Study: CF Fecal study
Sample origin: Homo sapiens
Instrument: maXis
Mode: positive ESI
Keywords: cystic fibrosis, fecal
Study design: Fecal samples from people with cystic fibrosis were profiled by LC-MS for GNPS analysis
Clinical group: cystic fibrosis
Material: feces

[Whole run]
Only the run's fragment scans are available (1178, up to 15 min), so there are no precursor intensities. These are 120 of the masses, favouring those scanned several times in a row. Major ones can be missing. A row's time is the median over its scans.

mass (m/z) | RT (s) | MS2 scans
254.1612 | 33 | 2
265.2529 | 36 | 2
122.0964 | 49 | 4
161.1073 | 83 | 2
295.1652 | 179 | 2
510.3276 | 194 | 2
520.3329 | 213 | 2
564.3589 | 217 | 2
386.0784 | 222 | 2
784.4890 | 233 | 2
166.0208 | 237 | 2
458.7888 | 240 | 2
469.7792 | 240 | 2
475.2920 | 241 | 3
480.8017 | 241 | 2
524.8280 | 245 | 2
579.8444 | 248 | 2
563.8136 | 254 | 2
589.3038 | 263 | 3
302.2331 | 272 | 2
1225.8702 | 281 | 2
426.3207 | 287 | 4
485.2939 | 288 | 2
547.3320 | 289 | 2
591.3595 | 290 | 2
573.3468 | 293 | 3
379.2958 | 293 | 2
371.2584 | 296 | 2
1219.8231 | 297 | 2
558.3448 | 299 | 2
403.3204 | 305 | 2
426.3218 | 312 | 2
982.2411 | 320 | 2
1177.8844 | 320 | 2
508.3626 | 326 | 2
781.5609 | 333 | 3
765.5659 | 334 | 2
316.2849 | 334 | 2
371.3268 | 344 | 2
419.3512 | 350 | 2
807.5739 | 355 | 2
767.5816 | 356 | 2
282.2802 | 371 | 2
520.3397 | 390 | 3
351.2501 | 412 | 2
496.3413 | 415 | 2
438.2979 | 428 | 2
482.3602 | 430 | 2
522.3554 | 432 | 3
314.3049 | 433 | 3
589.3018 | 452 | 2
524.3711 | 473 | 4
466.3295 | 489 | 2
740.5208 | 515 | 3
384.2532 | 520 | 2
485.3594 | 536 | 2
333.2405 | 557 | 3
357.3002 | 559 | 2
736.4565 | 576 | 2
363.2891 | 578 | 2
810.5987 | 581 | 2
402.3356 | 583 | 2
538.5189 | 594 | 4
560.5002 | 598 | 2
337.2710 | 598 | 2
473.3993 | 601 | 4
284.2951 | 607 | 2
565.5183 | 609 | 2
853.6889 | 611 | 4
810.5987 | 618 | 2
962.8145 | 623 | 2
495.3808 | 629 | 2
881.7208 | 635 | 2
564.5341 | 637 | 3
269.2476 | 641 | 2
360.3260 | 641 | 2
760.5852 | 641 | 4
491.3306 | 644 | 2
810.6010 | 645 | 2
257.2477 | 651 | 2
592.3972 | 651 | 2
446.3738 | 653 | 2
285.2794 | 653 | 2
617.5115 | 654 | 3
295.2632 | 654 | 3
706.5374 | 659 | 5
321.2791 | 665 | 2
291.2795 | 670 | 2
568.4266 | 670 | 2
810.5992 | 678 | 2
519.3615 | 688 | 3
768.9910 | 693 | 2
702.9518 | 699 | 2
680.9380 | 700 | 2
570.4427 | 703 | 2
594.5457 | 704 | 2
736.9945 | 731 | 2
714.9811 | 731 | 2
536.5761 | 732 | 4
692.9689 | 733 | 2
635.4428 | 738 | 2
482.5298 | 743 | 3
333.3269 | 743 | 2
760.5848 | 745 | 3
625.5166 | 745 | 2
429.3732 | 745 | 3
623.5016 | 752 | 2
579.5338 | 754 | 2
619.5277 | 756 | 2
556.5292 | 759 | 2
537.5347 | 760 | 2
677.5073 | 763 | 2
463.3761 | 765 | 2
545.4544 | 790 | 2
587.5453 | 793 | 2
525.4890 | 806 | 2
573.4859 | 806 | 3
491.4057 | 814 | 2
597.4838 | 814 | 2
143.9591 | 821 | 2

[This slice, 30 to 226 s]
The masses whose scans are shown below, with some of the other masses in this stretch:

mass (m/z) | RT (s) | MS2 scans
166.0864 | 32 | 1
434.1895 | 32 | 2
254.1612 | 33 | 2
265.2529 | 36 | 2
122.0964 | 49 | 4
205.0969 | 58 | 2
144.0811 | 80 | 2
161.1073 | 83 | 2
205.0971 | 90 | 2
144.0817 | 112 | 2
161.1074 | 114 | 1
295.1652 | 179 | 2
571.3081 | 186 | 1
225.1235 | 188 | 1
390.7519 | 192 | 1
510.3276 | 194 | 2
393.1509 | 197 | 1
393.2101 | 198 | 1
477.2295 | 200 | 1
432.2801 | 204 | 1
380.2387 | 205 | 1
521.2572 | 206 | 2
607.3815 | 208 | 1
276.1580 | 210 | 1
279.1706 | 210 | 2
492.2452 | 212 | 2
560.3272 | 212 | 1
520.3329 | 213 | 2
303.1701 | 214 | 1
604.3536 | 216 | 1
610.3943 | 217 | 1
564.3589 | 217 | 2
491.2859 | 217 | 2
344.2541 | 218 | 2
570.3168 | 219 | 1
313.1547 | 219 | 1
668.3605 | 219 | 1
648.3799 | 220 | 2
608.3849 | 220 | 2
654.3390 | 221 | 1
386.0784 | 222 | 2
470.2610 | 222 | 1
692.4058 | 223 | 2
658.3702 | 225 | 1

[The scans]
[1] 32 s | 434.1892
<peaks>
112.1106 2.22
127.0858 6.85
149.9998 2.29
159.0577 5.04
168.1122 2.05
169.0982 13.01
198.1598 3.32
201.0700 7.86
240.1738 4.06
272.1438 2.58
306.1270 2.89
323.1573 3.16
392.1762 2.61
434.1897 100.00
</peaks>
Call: Tentative composition C17H32N5O4S2+.
Assigned peaks: 127.0858 = C6H11N2O+; 149.9998 = C7H4NOS+; 159.0577 = C6H11N2OS+; 168.1122 = C8H14N3O+; 198.1598 = C10H20N3O+; 306.1270 = C15H20N3O2S+; 323.1573 = C12H27N4O2S2+; 392.1762 = C15H30N5O3S2+; 434.1897 = C17H32N5O4S2+ precursor

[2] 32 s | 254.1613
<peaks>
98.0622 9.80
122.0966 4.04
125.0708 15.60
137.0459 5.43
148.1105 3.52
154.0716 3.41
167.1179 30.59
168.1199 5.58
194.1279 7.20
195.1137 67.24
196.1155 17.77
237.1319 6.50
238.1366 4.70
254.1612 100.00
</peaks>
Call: Tentatively Verpacamide A, NC(N)=NCCCC1NC(=O)C2CCCN2C1=O or a related isomer (C11H19N5O2, [M+H]+). Likely class: Carboxylic acids and derivatives.
Assigned peaks: 122.0966 = C8H12N+; 125.0708 = C6H9N2O+; 137.0459 = C5H5N4O+; 154.0716 = C5H8N5O+; 167.1179 = C9H15N2O+; 194.1279 = C10H16N3O+; 195.1137 = C10H15N2O2+; 254.1612 = C11H20N5O2+ precursor

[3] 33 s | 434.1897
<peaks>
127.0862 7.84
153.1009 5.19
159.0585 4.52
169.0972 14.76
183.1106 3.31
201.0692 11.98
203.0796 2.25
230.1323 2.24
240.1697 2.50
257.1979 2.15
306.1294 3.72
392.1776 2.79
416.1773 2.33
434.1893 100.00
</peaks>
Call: Precursor loses H2O to 416.1773, C2H2O to 392.1776.

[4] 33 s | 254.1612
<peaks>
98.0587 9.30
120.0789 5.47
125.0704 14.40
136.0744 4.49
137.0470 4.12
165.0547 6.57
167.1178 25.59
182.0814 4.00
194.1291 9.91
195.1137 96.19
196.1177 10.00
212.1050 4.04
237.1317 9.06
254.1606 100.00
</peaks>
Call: Tentatively Verpacamide A, NC(N)=NCCCC1NC(=O)C2CCCN2C1=O or a related isomer (C11H19N5O2, [M+H]+).
Assigned peaks: 125.0704 = C6H9N2O+; 167.1178 = C9H15N2O+; 194.1291 = C10H16N3O+; 195.1137 = C10H15N2O2+; 254.1606 = C11H20N5O2+ precursor

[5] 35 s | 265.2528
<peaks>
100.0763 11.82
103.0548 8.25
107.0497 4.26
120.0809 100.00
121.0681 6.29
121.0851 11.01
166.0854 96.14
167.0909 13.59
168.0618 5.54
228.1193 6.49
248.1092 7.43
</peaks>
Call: Unassigned.

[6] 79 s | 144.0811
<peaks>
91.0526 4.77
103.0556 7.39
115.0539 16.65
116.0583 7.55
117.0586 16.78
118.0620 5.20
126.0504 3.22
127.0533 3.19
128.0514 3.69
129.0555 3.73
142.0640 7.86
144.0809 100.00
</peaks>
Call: The ion is C10H10N+. This scan alone may not settle the call.

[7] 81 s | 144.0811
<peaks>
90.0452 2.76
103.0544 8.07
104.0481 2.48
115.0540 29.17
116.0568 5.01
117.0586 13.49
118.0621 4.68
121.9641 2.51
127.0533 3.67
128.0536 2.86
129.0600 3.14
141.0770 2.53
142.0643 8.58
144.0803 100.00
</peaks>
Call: The ion is C10H10N+. This scan alone may not settle the call.
Assigned peaks: 103.0544 = C8H7+; 115.0540 = C9H7+; 127.0533 = C10H7+; 144.0803 = C10H10N+ precursor

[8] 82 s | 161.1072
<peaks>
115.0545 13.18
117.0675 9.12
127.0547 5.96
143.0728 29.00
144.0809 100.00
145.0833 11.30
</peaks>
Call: [M+H]+ of C10H12N2, probably Tryptamine, NCCc1c[nH]c2ccccc12. Likely class: Indoles and derivatives.
Candidates for C10H12N2 [M+H]+, with the chance of each: Tryptamine, NCCc1c[nH]c2ccccc12 (83%); other (17%)
Assigned peaks: 115.0545 = C9H7+; 143.0728 = C10H9N+•; 144.0809 = C10H10N+

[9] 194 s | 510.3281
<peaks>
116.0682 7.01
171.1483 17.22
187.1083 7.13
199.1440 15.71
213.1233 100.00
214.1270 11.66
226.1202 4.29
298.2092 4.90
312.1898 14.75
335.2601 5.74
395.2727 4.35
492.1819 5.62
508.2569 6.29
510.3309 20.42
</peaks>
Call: Likely CC(C)C(N)C(=O)NC(C(=O)NC(C(=O)N1CCCC1C(=O)N1CCCC1C(=O)O)C(C)C)C(C)C or a close isomer (C25H43N5O6, [M+H]+). Likely class: Polypeptides.
Assigned peaks: 171.1483 = C9H19N2O+; 187.1083 = C8H15N2O3+; 199.1440 = C10H19N2O2+; 213.1233 = C10H17N2O3+; 298.2092 = C10H28N5O5+; 312.1898 = C15H26N3O4+; 510.3309 = C25H44N5O6+ precursor

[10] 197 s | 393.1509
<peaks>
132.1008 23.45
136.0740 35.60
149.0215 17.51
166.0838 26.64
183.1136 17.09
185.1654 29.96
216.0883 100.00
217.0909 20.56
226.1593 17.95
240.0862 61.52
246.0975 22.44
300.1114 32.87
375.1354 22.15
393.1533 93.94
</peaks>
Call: [M+H]+ of C16H20N6O6; best candidate, uncertain: COC(=O)NC(C(=O)OC)C(O)Cc1c(C)nc2n(C)c3nc[nH]c3c(=O)n12. This scan alone may not settle the call.
Candidates for C16H20N6O6 [M+H]+, with the chance of each: COC(=O)NC(C(=O)OC)C(O)Cc1c(C)nc2n(C)c3nc[nH]c3c(=O)n12 (61%); other (39%)
Assigned peaks: 136.0740 = C6H8N4+•; 183.1136 = C9H15N2O2+; 216.0883 = C10H10N5O+; 240.0862 = C11H14NO5+; 393.1533 = C16H21N6O6+ precursor

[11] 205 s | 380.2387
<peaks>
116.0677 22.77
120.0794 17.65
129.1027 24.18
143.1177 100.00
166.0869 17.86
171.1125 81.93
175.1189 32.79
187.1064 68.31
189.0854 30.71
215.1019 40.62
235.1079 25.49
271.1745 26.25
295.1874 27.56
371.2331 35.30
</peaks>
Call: Small ions: 166.0869 C9H12NO2+, 129.1027 C6H13N2O+.

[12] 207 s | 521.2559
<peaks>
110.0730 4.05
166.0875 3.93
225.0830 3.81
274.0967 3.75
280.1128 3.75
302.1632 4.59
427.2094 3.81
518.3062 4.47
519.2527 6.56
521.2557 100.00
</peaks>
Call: Tentative composition C22H42NaO12+. This ion alone may not settle the call.

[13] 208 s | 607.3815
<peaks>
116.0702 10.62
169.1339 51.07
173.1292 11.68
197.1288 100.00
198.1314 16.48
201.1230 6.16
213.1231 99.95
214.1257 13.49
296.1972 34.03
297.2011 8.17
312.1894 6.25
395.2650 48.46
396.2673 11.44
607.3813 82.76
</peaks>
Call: Tentatively CC(C)C(NC(=O)C1CCCN1)C(=O)NC(C(=O)NC(C(=O)N1CCCC1C(=O)N1CCCC1C(=O)O)C(C)C)C(C)C or a related isomer (C30H50N6O7, [M+H]+). Likely class: Polypeptides.
Assigned peaks: 116.0702 = C5H10NO2+; 169.1339 = C9H17N2O+; 173.1292 = C8H17N2O2+; 197.1288 = C10H17N2O2+; 201.1230 = C9H17N2O3+; 213.1231 = C10H17N2O3+; 296.1972 = C15H26N3O3+; 395.2650 = C20H35N4O4+; 607.3813 = C30H51N6O7+ precursor

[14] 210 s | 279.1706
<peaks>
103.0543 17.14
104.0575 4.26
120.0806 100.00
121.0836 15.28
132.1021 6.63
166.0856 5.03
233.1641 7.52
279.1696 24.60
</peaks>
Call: Tentatively 2-[[(2S)-2-amino-3-phenylpropanoyl]amino]hexanoic acid, CCCCC(NC(=O)C(N)Cc1ccccc1)C(=O)O or a related isomer (C15H22N2O3, [M+H]+). Likely class: Carboxylic acids and derivatives.
Assigned peaks: 103.0543 = C8H7+; 120.0806 = C8H10N+; 132.1021 = C6H14NO2+; 166.0856 = C9H12NO2+; 233.1641 = C14H21N2O+; 279.1696 = C15H23N2O3+ precursor

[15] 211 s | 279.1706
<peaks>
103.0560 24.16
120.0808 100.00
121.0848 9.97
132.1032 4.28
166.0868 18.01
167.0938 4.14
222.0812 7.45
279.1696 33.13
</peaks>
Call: Tentatively 2-[[(2S)-2-amino-3-phenylpropanoyl]amino]hexanoic acid, CCCCC(NC(=O)C(N)Cc1ccccc1)C(=O)O or a related isomer (C15H22N2O3, [M+H]+).
Assigned peaks: 120.0808 = C8H10N+; 166.0868 = C9H12NO2+; 279.1696 = C15H23N2O3+ precursor

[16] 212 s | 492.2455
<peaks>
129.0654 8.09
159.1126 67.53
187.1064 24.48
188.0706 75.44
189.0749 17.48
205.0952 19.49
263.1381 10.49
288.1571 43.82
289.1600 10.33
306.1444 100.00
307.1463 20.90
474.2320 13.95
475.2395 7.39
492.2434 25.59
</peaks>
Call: Likely formula C23H33N5O7 ([M+H]+, ion C23H34N5O7+).
Candidates for C23H33N5O7 [M+H]+, with the chance of each: CC(C)C(NC(=O)C(N)CO)C(=O)NC(C(=O)NC(Cc1c[nH]c2ccccc12)C(=O)O)C(C)O (in silico) (18%); other (82%)
Assigned peaks: 129.0654 = C5H9N2O2+; 159.1126 = C7H15N2O2+; 188.0706 = C11H10NO2+; 263.1381 = C14H19N2O3+; 306.1444 = C15H20N3O4+; 474.2320 = C23H32N5O6+; 492.2434 = C23H34N5O7+ precursor

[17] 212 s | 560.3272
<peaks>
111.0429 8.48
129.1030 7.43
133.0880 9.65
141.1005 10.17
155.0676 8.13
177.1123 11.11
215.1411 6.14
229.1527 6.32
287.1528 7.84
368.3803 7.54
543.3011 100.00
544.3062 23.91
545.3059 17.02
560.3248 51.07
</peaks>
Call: Precursor loses NH3 to 543.3011. Small ions: 129.1030 C6H13N2O+.

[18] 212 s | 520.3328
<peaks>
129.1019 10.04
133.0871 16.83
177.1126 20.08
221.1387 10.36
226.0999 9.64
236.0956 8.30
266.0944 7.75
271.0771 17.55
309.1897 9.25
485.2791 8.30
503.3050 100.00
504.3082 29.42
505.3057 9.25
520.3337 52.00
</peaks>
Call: Tentative composition C22H50NO12+. This ion alone may not settle the call.
Assigned peaks: 177.1126 = C8H17O4+; 221.1387 = C10H21O5+; 503.3050 = C22H47O12+; 520.3337 = C22H50NO12+ precursor

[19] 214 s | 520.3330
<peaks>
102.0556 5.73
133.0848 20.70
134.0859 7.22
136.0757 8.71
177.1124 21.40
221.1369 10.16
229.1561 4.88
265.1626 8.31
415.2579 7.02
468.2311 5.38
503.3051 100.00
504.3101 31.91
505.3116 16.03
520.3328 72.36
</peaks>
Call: [M+NH4]+ of C22H46O12, probably undecaethylene glycol, OCCOCCOCCOCCOCCOCCOCCOCCOCCOCCOCCO. Likely class: Organooxygen compounds.
Candidates for C22H46O12 [M+NH4]+, with the chance of each: undecaethylene glycol, OCCOCCOCCOCCOCCOCCOCCOCCOCCOCCOCCO (81%); other (19%)
Assigned peaks: 133.0848 = C6H13O3+; 177.1124 = C8H17O4+; 221.1369 = C10H21O5+; 503.3051 = C22H47O12+; 520.3328 = C22H50NO12+ precursor

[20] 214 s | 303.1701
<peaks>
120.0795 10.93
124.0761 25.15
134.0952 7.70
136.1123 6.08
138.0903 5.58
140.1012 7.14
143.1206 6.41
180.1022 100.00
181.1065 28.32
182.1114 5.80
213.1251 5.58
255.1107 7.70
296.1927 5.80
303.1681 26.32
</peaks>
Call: Tentative composition C17H23N2O3+. This spectrum alone may not be enough to confirm it.
Candidates for C17H22N2O3 [M+H]+, with the chance of each: CCC1=C(C)C(=O)NC1=Cc1[nH]c(C)c(CCC(=O)O)c1C (13%); CCC1=C(CC)C(=Cc2[nH]cc(CCC(=O)O)c2C)NC1=O (3%); other (84%)
Assigned peaks: 124.0761 = C7H10NO+; 136.1123 = C9H14N+; 138.0903 = C8H12NO+; 180.1022 = C10H14NO2+; 303.1681 = C17H23N2O3+ precursor

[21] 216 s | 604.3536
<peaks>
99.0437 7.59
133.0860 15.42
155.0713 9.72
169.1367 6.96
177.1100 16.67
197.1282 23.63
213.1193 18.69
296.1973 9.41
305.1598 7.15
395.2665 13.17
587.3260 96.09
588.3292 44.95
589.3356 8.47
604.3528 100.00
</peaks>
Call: Tentative composition C26H54NO14+.

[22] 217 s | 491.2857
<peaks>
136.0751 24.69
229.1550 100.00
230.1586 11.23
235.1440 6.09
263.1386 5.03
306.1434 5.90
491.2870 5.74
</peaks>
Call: Likely formula C25H38N4O6 ([M+H]+, ion C25H39N4O6+).
Candidates for C25H38N4O6 [M+H]+, with the chance of each: tyrosyl-l-valyl-l-prolyl-l-leucine, CC(C)CC(NC(=O)C1CCCN1C(=O)C(NC(=O)C(N)Cc1ccc(O)cc1)C(C)C)C(=O)O (46%); CCC(C)C(NC(=O)C1CCCN1C(=O)C(NC(=O)C(N)Cc1ccc(O)cc1)C(C)C)C(=O)O (in silico) (9%); other (45%)
Assigned peaks: 136.0751 = C8H10NO+; 229.1550 = C11H21N2O3+; 235.1440 = C13H19N2O2+; 263.1386 = C14H19N2O3+; 306.1434 = C15H20N3O4+; 491.2870 = C25H39N4O6+ precursor

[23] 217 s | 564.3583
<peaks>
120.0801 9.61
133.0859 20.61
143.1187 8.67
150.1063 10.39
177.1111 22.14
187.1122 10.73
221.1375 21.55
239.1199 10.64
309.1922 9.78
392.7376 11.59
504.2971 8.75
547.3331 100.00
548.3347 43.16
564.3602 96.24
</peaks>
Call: [M+NH4]+ of C24H50O13, probably dodecaethylene glycol, OCCOCCOCCOCCOCCOCCOCCOCCOCCOCCOCCOCCO. Likely class: Organooxygen compounds.
Candidates for C24H50O13 [M+NH4]+, with the chance of each: dodecaethylene glycol, OCCOCCOCCOCCOCCOCCOCCOCCOCCOCCOCCOCCO (77%); other (23%)
Assigned peaks: 133.0859 = C6H13O3+; 177.1111 = C8H17O4+; 187.1122 = C13H15O+; 221.1375 = C10H21O5+; 309.1922 = C14H29O7+; 547.3331 = C24H51O13+; 564.3602 = C24H54NO13+ precursor

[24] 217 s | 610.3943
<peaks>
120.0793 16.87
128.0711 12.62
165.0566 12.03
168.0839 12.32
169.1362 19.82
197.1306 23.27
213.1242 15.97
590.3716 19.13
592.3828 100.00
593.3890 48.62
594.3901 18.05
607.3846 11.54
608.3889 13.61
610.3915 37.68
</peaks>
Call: Tentative composition C33H56NO9+. Likely class: Steroids and steroid derivatives. This scan alone may not settle the call.
Assigned peaks: 128.0711 = C6H10NO2+; 165.0566 = C12H7N+•; 592.3828 = C33H54NO8+; 610.3915 = C33H56NO9+ precursor

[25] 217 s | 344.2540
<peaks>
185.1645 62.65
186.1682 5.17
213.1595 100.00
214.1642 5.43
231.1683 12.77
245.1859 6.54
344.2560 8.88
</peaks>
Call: Tentatively Ile-Val-Leu, CCC(C)C(N)C(=O)NC(C(=O)NC(CC(C)C)C(=O)O)C(C)C or a related isomer (C17H33N3O4, [M+H]+). Likely class: Polypeptides.
Assigned peaks: 185.1645 = C10H21N2O+; 213.1595 = C11H21N2O2+; 245.1859 = C12H25N2O3+; 344.2560 = C17H34N3O4+ precursor

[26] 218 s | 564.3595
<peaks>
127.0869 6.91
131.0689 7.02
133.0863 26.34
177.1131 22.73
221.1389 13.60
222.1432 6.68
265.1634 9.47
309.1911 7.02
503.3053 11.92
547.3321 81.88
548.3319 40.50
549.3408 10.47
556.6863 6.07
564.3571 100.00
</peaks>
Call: [M+NH4]+ of C24H50O13, probably dodecaethylene glycol, OCCOCCOCCOCCOCCOCCOCCOCCOCCOCCOCCOCCO. Likely class: Organooxygen compounds.
Candidates for C24H50O13 [M+NH4]+, with the chance of each: dodecaethylene glycol, OCCOCCOCCOCCOCCOCCOCCOCCOCCOCCOCCOCCO (78%); other (22%)
Assigned peaks: 133.0863 = C6H13O3+; 177.1131 = C8H17O4+; 221.1389 = C10H21O5+; 265.1634 = C12H25O6+; 309.1911 = C14H29O7+; 503.3053 = C22H47O12+; 547.3321 = C24H51O13+; 564.3571 = C24H54NO13+ precursor

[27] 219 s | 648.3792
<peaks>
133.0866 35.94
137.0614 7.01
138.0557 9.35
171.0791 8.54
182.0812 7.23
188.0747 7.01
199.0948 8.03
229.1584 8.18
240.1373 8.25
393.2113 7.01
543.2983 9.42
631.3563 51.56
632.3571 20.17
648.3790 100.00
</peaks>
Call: Likely formula C28H54O15 ([M+NH4]+, ion C28H58NO15+). This scan alone may not settle the call.
Candidates for C28H54O15 [M+NH4]+, with the chance of each: OCCOCCOCCOCCOCCOCCOC1COC2C(OCCOCCOCCOCCOCCO)COC12 (in silico) (7%); O=C(O)CCCCC(=O)OCCOCCOCCOCCOCCOCCOCCOCCOCCOCCOCCO (4%); other (89%)
Assigned peaks: 133.0866 = C6H13O3+; 182.0812 = C9H12NO3+; 229.1584 = C16H21O+; 240.1373 = C16H18NO+; 543.2983 = C24H47O13+; 631.3563 = C28H55O15+; 648.3790 = C28H58NO15+ precursor

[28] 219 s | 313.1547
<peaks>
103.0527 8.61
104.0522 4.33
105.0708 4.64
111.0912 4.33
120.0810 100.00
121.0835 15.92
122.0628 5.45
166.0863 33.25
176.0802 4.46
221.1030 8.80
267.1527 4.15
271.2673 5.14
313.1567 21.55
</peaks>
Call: Likely Phe-Phe, NC(Cc1ccccc1)C(=O)NC(Cc1ccccc1)C(=O)O or a close isomer (C18H20N2O3, [M+H]+). Likely class: Carboxylic acids and derivatives. This scan alone may not settle the call.
Assigned peaks: 105.0708 = C8H9+; 111.0912 = C6H11N2+; 120.0810 = C8H10N+; 166.0863 = C9H12NO2+; 313.1567 = C18H21N2O3+ precursor

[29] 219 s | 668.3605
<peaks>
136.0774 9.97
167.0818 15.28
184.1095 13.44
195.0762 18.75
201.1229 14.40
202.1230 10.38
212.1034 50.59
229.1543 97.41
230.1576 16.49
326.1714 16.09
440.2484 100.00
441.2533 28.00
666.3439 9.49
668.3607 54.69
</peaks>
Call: Likely formula C30H49N7O10 ([M+H]+, ion C30H50N7O10+). Likely class: Peptidomimetics.
Assigned peaks: 167.0818 = C8H11N2O2+; 195.0762 = C9H11N2O3+; 201.1229 = C9H17N2O3+; 202.1230 = C13H16NO+; 212.1034 = C9H14N3O3+; 229.1543 = C11H21N2O3+; 668.3607 = C30H50N7O10+ precursor

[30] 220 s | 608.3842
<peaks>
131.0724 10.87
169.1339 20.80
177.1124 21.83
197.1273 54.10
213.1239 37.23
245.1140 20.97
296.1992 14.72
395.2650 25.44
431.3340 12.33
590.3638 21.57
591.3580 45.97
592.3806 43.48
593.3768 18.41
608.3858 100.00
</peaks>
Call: Tentative composition C26H58NO14+. This scan alone may not settle the call.

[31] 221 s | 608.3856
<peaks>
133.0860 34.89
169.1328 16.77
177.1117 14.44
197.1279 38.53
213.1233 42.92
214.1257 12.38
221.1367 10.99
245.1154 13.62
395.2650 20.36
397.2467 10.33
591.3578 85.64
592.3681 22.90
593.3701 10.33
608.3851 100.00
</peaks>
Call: [M+NH4]+ of C26H54O14, probably HO-PEG13-OH, OCCOCCOCCOCCOCCOCCOCCOCCOCCOCCOCCOCCOCCO.

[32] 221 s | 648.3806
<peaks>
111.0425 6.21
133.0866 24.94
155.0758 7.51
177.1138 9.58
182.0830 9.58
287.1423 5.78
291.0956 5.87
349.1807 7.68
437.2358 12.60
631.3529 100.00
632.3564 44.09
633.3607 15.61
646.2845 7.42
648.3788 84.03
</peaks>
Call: Likely formula C28H54O15 ([M+NH4]+, ion C28H58NO15+). This scan alone may not settle the call.
Candidates for C28H54O15 [M+NH4]+, with the chance of each: OCCOCCOCCOCCOCCOCCOC1COC2C(OCCOCCOCCOCCOCCO)COC12 (in silico) (7%); O=C(O)CCCCC(=O)OCCOCCOCCOCCOCCOCCOCCOCCOCCOCCOCCO (4%); other (89%)
Assigned peaks: 133.0866 = C6H13O3+; 287.1423 = C21H19O+; 349.1807 = C23H25O3+; 631.3529 = C28H55O15+; 648.3788 = C28H58NO15+ precursor

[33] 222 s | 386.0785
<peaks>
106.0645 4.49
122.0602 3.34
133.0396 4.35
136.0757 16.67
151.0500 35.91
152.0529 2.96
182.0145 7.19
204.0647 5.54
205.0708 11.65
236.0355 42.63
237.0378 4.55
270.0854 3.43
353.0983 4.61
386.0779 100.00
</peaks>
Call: Likely formula C16H14F3N3O3S ([M+H]+, ion C16H15F3N3O3S+). Likely class: Benzimidazoles.
Candidates for C16H14F3N3O3S [M+H]+, with the chance of each: Cc1c(OCC(F)(F)F)ccnc1CS(=O)c1nc2ccc(O)cc2[nH]1 (15%); Cc1c(OCC(F)(F)F)ccnc1CSc1nc2c(O)cc(O)cc2[nH]1 (in silico) (8%); other (77%)
Assigned peaks: 106.0645 = C7H8N+; 133.0396 = C7H5N2O+; 136.0757 = C8H10NO+; 151.0500 = C7H7N2O2+; 236.0355 = C9H9F3NOS+; 353.0983 = C16H14F3N3O3+•; 386.0779 = C16H15F3N3O3S+ precursor

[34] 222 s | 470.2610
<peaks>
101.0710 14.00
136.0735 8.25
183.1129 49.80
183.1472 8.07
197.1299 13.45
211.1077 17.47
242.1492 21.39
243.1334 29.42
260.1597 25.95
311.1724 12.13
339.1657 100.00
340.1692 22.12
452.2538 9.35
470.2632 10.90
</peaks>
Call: Likely formula C21H35N5O7 ([M+H]+, ion C21H36N5O7+).
Candidates for C21H35N5O7 [M+H]+, with the chance of each: CC(C)CC(NC(=O)C(CCC(N)=O)NC(=O)C(NC(=O)C1CCC(=O)N1)C(C)C)C(=O)O (in silico) (12%); CCC(C)C(NC(=O)C(CCC(N)=O)NC(=O)C(NC(=O)C1CCC(=O)N1)C(C)C)C(=O)O (in silico) (7%); other (81%)
Assigned peaks: 101.0710 = C4H9N2O+; 183.1129 = C9H15N2O2+; 211.1077 = C10H15N2O3+; 242.1492 = C11H20N3O3+; 243.1334 = C11H19N2O4+; 260.1597 = C11H22N3O4+; 339.1657 = C15H23N4O5+; 470.2632 = C21H36N5O7+ precursor

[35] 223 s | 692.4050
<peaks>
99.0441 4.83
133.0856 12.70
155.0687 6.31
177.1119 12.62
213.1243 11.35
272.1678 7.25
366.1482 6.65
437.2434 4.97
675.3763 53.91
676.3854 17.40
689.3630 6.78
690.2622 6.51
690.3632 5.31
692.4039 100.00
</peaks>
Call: Likely formula C30H58O16 ([M+NH4]+, ion C30H62NO16+). This scan alone may not settle the call.
Candidates for C30H58O16 [M+NH4]+, with the chance of each: OCCOCCOCCOCCOCCOCCOC1COC2C(OCCOCCOCCOCCOCCOCCO)COC12 (in silico) (7%); O=C(O)CCCCC(=O)OCCOCCOCCOCCOCCOCCOCCOCCOCCOCCOCCOCCO (3%); O=C(CCCCC(=O)OCCOCCOCCOCCOCCOCCO)OCCOCCOCCOCCOCCOCCO (in silico) (3%); other (87%)
Assigned peaks: 99.0441 = C5H7O2+; 133.0856 = C6H13O3+; 177.1119 = C8H17O4+; 675.3763 = C30H59O16+; 692.4039 = C30H62NO16+ precursor

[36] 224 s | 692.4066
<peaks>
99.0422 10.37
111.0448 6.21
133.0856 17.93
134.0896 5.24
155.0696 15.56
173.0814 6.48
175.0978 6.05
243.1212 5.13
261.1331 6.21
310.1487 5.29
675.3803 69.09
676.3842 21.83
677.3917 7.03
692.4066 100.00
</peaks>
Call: Likely formula C30H58O16 ([M+NH4]+, ion C30H62NO16+).
Candidates for C30H58O16 [M+NH4]+, with the chance of each: OCCOCCOCCOCCOCCOCCOC1COC2C(OCCOCCOCCOCCOCCOCCO)COC12 (in silico) (8%); O=C(O)CCCCC(=O)OCCOCCOCCOCCOCCOCCOCCOCCOCCOCCOCCOCCO (4%); O=C(CCCCC(=O)OCCOCCOCCOCCOCCOCCO)OCCOCCOCCOCCOCCOCCO (in silico) (3%); other (85%)
Assigned peaks: 111.0448 = C6H7O2+; 133.0856 = C6H13O3+; 155.0696 = C8H11O3+; 173.0814 = C8H13O4+; 243.1212 = C12H19O5+; 261.1331 = C12H21O6+; 310.1487 = C12H24NO8+; 675.3803 = C30H59O16+; 692.4066 = C30H62NO16+ precursor

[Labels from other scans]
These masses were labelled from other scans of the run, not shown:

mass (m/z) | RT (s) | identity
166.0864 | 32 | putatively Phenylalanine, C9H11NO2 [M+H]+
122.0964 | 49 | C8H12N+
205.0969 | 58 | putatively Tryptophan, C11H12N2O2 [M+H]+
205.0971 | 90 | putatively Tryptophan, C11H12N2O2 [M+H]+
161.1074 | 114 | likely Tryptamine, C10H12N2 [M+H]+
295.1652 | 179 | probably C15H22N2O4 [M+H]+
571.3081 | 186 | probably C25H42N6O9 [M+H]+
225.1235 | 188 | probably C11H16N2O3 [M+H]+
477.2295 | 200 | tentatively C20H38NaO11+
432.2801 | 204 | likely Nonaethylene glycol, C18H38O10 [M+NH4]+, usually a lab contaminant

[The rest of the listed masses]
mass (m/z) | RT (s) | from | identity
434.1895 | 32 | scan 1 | tentatively C17H32N5O4S2+
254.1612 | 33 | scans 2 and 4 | tentatively Verpacamide A or an isomer, C11H19N5O2 [M+H]+
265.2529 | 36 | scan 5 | unknown
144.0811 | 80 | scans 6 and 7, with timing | probably [M+H-NH3]+ of the molecule that gives 161.1073 (likely Tryptamine)
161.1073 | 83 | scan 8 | likely Tryptamine, C10H12N2 [M+H]+
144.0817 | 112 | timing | probably [M+H-NH3]+ of the molecule that gives 161.1074 (likely Tryptamine)
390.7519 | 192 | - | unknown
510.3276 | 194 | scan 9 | likely CC(C)C(N)C(=O)NC(C(=O)NC(C(=O)N1CCCC1C(=O)N1CCCC1C(=O)O)C(C)C)C(C)C or an isomer, C25H43N5O6 [M+H]+
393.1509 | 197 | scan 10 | tentatively COC(=O)NC(C(=O)OC)C(O)Cc1c(C)nc2n(C)c3nc[nH]c3c(=O)n12, C16H20N6O6 [M+H]+
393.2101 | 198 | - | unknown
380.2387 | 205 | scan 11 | unknown
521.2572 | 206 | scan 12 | tentatively C22H42NaO12+
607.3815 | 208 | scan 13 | tentatively CC(C)C(NC(=O)C1CCCN1)C(=O)NC(C(=O)NC(C(=O)N1CCCC1C(=O)N1CCCC1C(=O)O)C(C)C)C(C)C or an isomer, C30H50N6O7 [M+H]+
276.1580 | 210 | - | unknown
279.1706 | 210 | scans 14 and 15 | tentatively 2-[[(2S)-2-amino-3-phenylpropanoyl]amino]hexanoic acid or an isomer, C15H22N2O3 [M+H]+
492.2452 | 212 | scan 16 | probably C23H33N5O7 [M+H]+
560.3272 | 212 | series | likely an ethoxylated polymer, in a series 44.026 Da apart in neutral mass
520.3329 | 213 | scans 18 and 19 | likely undecaethylene glycol, C22H46O12 [M+NH4]+, usually a lab contaminant
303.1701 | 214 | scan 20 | tentatively C17H23N2O3+
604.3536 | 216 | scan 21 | tentatively C26H54NO14+, in a PEG-type series, so probably a contaminant
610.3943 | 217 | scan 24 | tentatively C33H56NO9+
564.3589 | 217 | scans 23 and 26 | likely dodecaethylene glycol, C24H50O13 [M+NH4]+, usually a lab contaminant
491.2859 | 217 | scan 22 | probably C25H38N4O6 [M+H]+
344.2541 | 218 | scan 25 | tentatively Ile-Val-Leu or an isomer, C17H33N3O4 [M+H]+
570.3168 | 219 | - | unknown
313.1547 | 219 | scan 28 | likely Phe-Phe or an isomer, C18H20N2O3 [M+H]+
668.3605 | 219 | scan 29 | probably C30H49N7O10 [M+H]+
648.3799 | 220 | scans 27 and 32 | probably C28H54O15 [M+NH4]+, in a PEG-type series, so probably a contaminant
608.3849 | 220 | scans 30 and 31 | likely HO-PEG13-OH, C26H54O14 [M+NH4]+, usually a lab contaminant
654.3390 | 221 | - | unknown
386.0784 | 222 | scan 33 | probably C16H14F3N3O3S [M+H]+
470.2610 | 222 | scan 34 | probably C21H35N5O7 [M+H]+
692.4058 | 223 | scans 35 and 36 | probably C30H58O16 [M+NH4]+, in a PEG-type series, so probably a contaminant
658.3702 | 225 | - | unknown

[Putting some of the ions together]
- At 83 s, 2 masses probably come from one molecule, likely Tryptamine (C10H12N2): 161.1073 [M+H]+ and 144.0811 [M+H-NH3]+.
- At 114 s, 2 masses probably come from one molecule, likely Tryptamine (C10H12N2): 161.1074 [M+H]+ and 144.0817 [M+H-NH3]+.